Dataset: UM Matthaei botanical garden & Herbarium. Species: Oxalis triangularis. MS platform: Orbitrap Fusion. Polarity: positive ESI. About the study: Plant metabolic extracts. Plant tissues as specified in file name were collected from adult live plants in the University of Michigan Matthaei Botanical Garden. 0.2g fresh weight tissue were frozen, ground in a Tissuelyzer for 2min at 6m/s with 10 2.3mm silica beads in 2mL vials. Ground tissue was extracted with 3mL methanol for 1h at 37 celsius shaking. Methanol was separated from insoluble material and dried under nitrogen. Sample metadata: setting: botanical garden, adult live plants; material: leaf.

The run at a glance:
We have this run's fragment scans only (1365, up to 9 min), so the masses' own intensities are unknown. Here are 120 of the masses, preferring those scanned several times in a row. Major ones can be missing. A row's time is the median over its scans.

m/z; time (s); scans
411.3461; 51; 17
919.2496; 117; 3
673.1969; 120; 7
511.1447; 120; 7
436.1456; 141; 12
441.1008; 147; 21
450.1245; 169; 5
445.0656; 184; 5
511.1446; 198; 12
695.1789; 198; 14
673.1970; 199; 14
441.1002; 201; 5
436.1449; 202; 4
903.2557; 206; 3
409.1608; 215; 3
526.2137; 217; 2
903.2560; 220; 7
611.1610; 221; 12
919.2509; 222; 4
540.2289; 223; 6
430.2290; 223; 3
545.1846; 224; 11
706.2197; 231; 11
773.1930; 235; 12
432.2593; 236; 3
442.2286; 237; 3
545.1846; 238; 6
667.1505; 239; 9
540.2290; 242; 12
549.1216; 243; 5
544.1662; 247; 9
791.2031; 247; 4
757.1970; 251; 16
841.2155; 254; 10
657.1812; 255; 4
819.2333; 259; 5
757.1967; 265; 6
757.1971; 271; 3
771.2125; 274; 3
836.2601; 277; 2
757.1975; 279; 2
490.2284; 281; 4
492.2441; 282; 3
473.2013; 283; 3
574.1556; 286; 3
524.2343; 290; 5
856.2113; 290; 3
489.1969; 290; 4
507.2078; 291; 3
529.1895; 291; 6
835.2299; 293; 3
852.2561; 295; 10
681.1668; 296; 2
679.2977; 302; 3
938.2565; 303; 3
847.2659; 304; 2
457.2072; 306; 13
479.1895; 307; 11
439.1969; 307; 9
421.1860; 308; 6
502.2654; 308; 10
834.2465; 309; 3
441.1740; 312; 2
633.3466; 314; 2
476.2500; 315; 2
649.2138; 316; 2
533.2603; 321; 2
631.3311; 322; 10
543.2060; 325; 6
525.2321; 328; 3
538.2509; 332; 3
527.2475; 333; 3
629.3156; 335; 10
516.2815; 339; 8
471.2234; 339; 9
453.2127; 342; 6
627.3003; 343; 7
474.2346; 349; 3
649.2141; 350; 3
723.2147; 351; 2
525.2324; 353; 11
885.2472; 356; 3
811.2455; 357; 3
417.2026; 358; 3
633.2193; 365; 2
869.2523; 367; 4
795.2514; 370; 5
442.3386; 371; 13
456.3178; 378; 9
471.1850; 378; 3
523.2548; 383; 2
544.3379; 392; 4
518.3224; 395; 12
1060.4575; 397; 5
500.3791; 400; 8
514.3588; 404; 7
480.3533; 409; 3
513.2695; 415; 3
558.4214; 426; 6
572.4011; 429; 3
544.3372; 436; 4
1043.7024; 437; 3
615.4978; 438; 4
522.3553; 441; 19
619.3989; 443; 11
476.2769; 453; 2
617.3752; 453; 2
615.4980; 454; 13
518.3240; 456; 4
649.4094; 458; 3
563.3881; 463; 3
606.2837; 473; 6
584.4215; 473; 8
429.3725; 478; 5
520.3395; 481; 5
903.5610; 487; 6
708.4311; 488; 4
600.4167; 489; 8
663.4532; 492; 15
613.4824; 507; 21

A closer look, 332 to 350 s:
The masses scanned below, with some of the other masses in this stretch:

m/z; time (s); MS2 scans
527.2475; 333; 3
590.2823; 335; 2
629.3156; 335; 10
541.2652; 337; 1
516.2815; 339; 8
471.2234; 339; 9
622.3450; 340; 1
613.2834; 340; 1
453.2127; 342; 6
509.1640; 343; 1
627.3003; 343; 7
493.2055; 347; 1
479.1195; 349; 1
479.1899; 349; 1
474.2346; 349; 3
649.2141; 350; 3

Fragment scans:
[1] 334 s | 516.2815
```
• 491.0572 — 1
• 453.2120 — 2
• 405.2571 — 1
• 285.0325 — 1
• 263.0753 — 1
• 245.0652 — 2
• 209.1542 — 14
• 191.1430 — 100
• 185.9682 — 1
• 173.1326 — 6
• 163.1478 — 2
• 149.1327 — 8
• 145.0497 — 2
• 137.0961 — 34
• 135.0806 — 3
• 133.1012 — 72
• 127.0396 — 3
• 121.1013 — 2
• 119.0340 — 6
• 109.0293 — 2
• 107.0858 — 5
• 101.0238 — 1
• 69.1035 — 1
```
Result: C25H42NO10+; most likely C25H38O10 as [M+NH4]+. No structure assigned. Class: Fatty Acyls.
Peak formulas, by exact mass:
m/z 107.0858 C8H11+
m/z 119.0340 C4H7O4+
m/z 133.1012 C10H13+
m/z 137.0961 C9H13O+
m/z 149.1327 C11H17+
m/z 173.1326 C13H17+
m/z 191.1430 C13H19O+
m/z 209.1542 C13H21O2+

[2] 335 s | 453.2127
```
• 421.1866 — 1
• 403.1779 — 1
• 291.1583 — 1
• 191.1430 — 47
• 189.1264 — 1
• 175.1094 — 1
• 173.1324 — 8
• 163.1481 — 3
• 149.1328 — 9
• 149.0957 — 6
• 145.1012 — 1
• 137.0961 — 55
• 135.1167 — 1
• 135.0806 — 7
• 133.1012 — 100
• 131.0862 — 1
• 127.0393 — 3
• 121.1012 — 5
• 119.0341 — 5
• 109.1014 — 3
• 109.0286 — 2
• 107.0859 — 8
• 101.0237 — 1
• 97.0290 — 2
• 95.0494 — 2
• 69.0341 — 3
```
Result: Ion formula probably C23H33O9+. This scan alone may not settle the call.
Peak formulas, by exact mass:
m/z 107.0859 C8H11+
m/z 119.0341 C4H7O4+
m/z 121.1012 C9H13+
m/z 133.1012 C10H13+
m/z 135.0806 C9H11O+
m/z 137.0961 C9H13O+
m/z 149.0957 C10H13O+
m/z 149.1328 C11H17+
m/z 173.1324 C13H17+
m/z 191.1430 C13H19O+

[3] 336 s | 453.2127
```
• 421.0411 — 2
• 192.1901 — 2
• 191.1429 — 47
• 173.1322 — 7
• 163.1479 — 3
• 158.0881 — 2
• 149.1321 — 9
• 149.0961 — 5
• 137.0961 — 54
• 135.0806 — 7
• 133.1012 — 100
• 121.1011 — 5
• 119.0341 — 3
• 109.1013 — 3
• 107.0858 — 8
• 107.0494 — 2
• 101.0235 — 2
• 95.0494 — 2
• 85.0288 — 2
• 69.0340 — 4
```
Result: Ion formula probably C23H33O9+. This scan alone may not settle the call.
Peak formulas, by exact mass:
m/z 107.0858 C8H11+
m/z 121.1011 C9H13+
m/z 133.1012 C10H13+
m/z 135.0806 C9H11O+
m/z 137.0961 C9H13O+
m/z 149.0961 C10H13O+
m/z 149.1321 C11H17+
m/z 173.1322 C13H17+
m/z 191.1429 C13H19O+

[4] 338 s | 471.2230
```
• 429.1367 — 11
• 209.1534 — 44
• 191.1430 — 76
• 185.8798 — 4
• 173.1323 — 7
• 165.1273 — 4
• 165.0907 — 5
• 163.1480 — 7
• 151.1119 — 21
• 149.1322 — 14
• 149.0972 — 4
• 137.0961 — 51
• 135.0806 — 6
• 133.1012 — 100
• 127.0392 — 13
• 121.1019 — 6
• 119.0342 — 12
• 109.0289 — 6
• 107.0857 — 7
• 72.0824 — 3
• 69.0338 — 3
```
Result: C23H35O10+; most likely C23H34O10 as [M+H]+. No structure assigned.
Peak formulas, by exact mass:
m/z 107.0857 C8H11+
m/z 109.0289 C6H5O2+
m/z 119.0342 C4H7O4+
m/z 121.1019 C9H13+
m/z 127.0392 C6H7O3+
m/z 133.1012 C10H13+
m/z 135.0806 C9H11O+
m/z 137.0961 C9H13O+
m/z 149.1322 C11H17+
m/z 151.1119 C10H15O+
m/z 163.1480 C12H19+
m/z 165.0907 C10H13O2+
m/z 165.1273 C11H17O+
m/z 173.1323 C13H17+
m/z 191.1430 C13H19O+
m/z 209.1534 C13H21O2+
Chance of each structure for C23H34O10 [M+H]+:
COC(=O)CC(=O)OCC1OC(OC(C)C=CC2C(C)=CC(=O)CC2(C)C)C(O)C(O)C1O (in silico): 6%
CC1=CC(=O)CC(C)(C)C1C=CC(C)OC1OC(COC(=O)CCC(=O)O)C(O)C(O)C1O (in silico): 5%
something else: 89%

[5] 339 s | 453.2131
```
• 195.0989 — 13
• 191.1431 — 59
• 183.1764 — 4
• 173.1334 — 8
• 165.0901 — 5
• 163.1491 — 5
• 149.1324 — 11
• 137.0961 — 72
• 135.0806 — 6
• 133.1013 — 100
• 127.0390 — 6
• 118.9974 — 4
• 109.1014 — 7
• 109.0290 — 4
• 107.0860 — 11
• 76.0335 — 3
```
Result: Elutes with scan 4, and the two masses fit one molecule, C23H34O10, as [M+H]+ there and [M+H-H2O]+ here. So this ion is probably C23H33O9+.
Peak formulas, by exact mass:
m/z 107.0860 C8H11+
m/z 109.0290 C6H5O2+
m/z 109.1014 C8H13+
m/z 127.0390 C6H7O3+
m/z 133.1013 C10H13+
m/z 135.0806 C9H11O+
m/z 137.0961 C9H13O+
m/z 149.1324 C11H17+
m/z 163.1491 C12H19+
m/z 173.1334 C13H17+
m/z 191.1431 C13H19O+

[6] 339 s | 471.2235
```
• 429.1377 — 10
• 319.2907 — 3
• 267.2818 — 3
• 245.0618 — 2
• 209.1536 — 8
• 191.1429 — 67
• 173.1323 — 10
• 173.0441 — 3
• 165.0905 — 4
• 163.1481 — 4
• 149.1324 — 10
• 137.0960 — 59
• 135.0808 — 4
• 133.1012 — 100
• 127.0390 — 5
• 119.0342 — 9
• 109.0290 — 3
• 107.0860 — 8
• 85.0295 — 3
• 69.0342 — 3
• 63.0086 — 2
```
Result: C23H35O10+; most likely C23H34O10 as [M+H]+. No structure assigned.
Peak formulas, by exact mass:
m/z 107.0860 C8H11+
m/z 119.0342 C4H7O4+
m/z 127.0390 C6H7O3+
m/z 133.1012 C10H13+
m/z 137.0960 C9H13O+
m/z 149.1324 C11H17+
m/z 173.1323 C13H17+
m/z 191.1429 C13H19O+
m/z 209.1536 C13H21O2+
Chance of each structure for C23H34O10 [M+H]+:
COC(=O)CC(=O)OCC1OC(OC(C)C=CC2C(C)=CC(=O)CC2(C)C)C(O)C(O)C1O (in silico): 6%
CC1=CC(=O)CC(C)(C)C1C=CC(C)OC1OC(COC(=O)CCC(=O)O)C(O)C(O)C1O (in silico): 5%
something else: 89%

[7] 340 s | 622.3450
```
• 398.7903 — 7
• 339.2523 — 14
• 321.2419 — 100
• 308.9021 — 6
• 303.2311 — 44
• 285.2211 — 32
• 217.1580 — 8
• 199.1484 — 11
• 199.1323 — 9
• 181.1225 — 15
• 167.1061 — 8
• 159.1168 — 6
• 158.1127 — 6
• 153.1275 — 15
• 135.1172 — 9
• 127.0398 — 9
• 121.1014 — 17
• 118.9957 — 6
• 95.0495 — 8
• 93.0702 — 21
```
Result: C29H52NO13+; most likely C29H48O13 as [M+NH4]+. No structure assigned. Another ion of the same compound would help confirm this.
Peak formulas, by exact mass:
m/z 93.0702 C7H9+
m/z 95.0495 C6H7O+
m/z 121.1014 C9H13+
m/z 127.0398 C6H7O3+
m/z 135.1172 C10H15+
m/z 153.1275 C10H17O+
m/z 159.1168 C12H15+
m/z 181.1225 C11H17O2+
m/z 199.1484 C15H19+
m/z 285.2211 C20H29O+
m/z 321.2419 C20H33O3+
m/z 339.2523 C20H35O4+

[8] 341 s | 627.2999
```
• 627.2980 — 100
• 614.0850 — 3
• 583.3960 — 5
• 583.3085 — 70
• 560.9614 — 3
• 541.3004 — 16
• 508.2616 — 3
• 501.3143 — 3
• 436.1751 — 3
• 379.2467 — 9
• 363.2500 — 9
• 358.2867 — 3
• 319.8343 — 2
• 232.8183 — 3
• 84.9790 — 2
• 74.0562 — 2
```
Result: Comes out with scan 7, and the two masses fit one molecule, C29H48O13, as [M+NH4]+ there and [M+Na]+ here. So this ion is probably C29H48NaO13+.
Peak formulas, by exact mass:
m/z 363.2500 C20H36NaO4+
m/z 379.2467 C20H36NaO5+
m/z 541.3004 C26H46NaO10+ (loss of C3H2O3)
m/z 583.3085 C28H48NaO11+ (loss of CO2)
m/z 627.2980 C29H48NaO13+ precursor

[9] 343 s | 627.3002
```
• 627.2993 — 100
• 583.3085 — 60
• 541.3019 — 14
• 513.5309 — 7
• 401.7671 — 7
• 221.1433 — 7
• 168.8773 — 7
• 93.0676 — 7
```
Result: Comes out with scan 7, and together they fit one molecule, C29H48O13, as [M+NH4]+ there and [M+Na]+ here. The ion is then C29H48NaO13+.
Peak formulas, by exact mass:
m/z 583.3085 C28H48NaO11+ (loss of CO2)
m/z 627.2993 C29H48NaO13+ precursor

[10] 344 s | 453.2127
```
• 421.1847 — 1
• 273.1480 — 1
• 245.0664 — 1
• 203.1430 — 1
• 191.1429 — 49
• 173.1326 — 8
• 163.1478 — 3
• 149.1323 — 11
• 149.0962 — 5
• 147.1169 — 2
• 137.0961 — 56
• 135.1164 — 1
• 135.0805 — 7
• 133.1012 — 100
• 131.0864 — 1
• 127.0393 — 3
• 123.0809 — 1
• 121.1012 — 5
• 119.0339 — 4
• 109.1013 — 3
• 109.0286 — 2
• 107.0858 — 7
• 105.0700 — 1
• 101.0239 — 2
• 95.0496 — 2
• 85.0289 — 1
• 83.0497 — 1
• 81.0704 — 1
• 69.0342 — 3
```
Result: Comes out with scan 4, and together they fit one molecule, C23H34O10, as [M+H]+ there and [M+H-H2O]+ here. That would make the ion C23H33O9+.
Peak formulas, by exact mass:
m/z 107.0858 C8H11+
m/z 121.1012 C9H13+
m/z 133.1012 C10H13+
m/z 135.0805 C9H11O+
m/z 137.0961 C9H13O+
m/z 149.0962 C10H13O+
m/z 149.1323 C11H17+
m/z 173.1326 C13H17+
m/z 191.1429 C13H19O+

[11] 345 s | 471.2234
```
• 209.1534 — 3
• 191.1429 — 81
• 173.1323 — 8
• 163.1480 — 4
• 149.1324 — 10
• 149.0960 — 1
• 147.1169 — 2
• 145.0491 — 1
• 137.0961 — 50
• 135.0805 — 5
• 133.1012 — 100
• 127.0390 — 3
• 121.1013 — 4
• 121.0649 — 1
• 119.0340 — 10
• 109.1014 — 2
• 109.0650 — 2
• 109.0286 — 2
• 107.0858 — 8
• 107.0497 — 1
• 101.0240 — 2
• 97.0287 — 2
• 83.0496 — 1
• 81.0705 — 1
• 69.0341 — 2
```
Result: The ion is C23H35O10+.
Peak formulas, by exact mass:
m/z 107.0858 C8H11+
m/z 119.0340 C4H7O4+
m/z 121.1013 C9H13+
m/z 133.1012 C10H13+
m/z 135.0805 C9H11O+
m/z 137.0961 C9H13O+
m/z 149.1324 C11H17+
m/z 173.1323 C13H17+
m/z 191.1429 C13H19O+

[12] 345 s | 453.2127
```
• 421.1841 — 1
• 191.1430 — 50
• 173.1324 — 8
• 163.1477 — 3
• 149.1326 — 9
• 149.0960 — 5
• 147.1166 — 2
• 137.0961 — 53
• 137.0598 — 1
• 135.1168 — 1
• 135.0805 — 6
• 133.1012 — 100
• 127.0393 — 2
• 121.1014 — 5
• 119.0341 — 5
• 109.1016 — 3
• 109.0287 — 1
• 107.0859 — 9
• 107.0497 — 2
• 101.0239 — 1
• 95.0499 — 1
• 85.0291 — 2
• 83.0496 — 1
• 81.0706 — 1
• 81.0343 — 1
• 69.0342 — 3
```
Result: Comes out with scan 4, and together they fit one molecule, C23H34O10, as [M+H]+ there and [M+H-H2O]+ here. So this ion is probably C23H33O9+.
Peak formulas, by exact mass:
m/z 107.0859 C8H11+
m/z 119.0341 C4H7O4+
m/z 121.1014 C9H13+
m/z 133.1012 C10H13+
m/z 135.0805 C9H11O+
m/z 137.0961 C9H13O+
m/z 149.0960 C10H13O+
m/z 149.1326 C11H17+
m/z 173.1324 C13H17+
m/z 191.1430 C13H19O+

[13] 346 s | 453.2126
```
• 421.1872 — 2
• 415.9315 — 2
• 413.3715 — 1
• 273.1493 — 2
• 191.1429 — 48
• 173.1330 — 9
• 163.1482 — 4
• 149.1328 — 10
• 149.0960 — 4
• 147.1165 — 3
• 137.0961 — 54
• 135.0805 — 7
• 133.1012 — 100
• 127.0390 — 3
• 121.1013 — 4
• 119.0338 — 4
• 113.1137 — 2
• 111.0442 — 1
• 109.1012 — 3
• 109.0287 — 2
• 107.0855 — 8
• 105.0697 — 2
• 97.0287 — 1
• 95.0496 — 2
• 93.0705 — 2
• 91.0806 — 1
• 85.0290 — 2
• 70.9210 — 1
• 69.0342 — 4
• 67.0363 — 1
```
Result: Comes out with scan 4, and together they fit one molecule, C23H34O10, as [M+H]+ there and [M+H-H2O]+ here. That would make the ion C23H33O9+.
Peak formulas, by exact mass:
m/z 69.0342 C4H5O+
m/z 107.0855 C8H11+
m/z 133.1012 C10H13+
m/z 135.0805 C9H11O+
m/z 137.0961 C9H13O+
m/z 149.1328 C11H17+
m/z 173.1330 C13H17+
m/z 191.1429 C13H19O+

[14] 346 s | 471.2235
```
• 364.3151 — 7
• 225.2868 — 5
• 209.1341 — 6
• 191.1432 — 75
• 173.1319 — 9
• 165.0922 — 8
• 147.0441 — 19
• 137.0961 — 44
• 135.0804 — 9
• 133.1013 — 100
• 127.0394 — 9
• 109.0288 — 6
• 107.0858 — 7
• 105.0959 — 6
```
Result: C23H35O10+; most likely C23H34O10 as [M+H]+. No structure assigned.
Peak formulas, by exact mass:
m/z 107.0858 C8H11+
m/z 109.0288 C6H5O2+
m/z 127.0394 C6H7O3+
m/z 133.1013 C10H13+
m/z 135.0804 C9H11O+
m/z 137.0961 C9H13O+
m/z 147.0441 C9H7O2+
m/z 165.0922 C10H13O2+
m/z 191.1432 C13H19O+
Chance of each structure for C23H34O10 [M+H]+:
COC(=O)CC(=O)OCC1OC(OC(C)C=CC2C(C)=CC(=O)CC2(C)C)C(O)C(O)C1O (in silico): 6%
CC1=CC(=O)CC(C)(C)C1C=CC(C)OC1OC(COC(=O)CCC(=O)O)C(O)C(O)C1O (in silico): 5%
something else: 89%

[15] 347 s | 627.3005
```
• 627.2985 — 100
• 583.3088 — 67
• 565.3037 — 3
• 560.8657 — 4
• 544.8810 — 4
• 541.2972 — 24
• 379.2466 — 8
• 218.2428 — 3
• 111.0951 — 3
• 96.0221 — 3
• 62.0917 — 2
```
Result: Comes out with scan 7, and together they fit one molecule, C29H48O13, as [M+NH4]+ there and [M+Na]+ here. The ion is then C29H48NaO13+.
Peak formulas, by exact mass:
m/z 379.2466 C20H36NaO5+
m/z 541.2972 C26H46NaO10+ (loss of C3H2O3)
m/z 583.3088 C28H48NaO11+ (loss of CO2)
m/z 627.2985 C29H48NaO13+ precursor

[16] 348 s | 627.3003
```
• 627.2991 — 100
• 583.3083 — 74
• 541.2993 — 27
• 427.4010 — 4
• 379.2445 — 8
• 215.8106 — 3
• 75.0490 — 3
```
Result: Appears at about the same time as scan 7, and together they fit one molecule, C29H48O13, as [M+NH4]+ there and [M+Na]+ here. So this ion is probably C29H48NaO13+.
Peak formulas, by exact mass:
m/z 541.2993 C26H46NaO10+ (loss of C3H2O3)
m/z 583.3083 C28H48NaO11+ (loss of CO2)
m/z 627.2991 C29H48NaO13+ precursor

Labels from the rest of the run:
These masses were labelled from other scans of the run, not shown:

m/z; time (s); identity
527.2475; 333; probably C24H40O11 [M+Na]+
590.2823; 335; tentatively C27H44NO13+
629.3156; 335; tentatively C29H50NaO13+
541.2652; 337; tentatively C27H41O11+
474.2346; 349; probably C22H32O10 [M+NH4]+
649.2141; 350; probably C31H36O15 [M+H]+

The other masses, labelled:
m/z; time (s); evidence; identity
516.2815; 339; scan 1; probably C25H38O10 [M+NH4]+
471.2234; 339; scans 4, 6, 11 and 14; probably C23H34O10 [M+H]+
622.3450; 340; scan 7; probably C29H48O13 [M+NH4]+
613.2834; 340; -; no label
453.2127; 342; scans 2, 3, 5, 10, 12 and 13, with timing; probably [M+H-H2O]+ of the molecule that gives 471.2234 (C23H34O10)
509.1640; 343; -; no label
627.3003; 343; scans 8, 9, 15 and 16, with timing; probably [M+Na]+ of the molecule that gives 622.3450 (C29H48O13)
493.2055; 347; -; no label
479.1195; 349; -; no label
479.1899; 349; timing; probably [M+Na]+ of the molecule that gives 474.2346 (C22H32O10)

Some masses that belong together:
- At 339 s, 2 masses probably come from one molecule, C23H34O10: 471.2234 [M+H]+ and 453.2127 [M+H-H2O]+.
- At 340 s, 2 masses probably come from one molecule, C29H48O13: 622.3450 [M+NH4]+ and 627.3003 [M+Na]+.
- At 349 s, 2 masses probably come from one molecule, C22H32O10: 474.2346 [M+NH4]+ and 479.1899 [M+Na]+.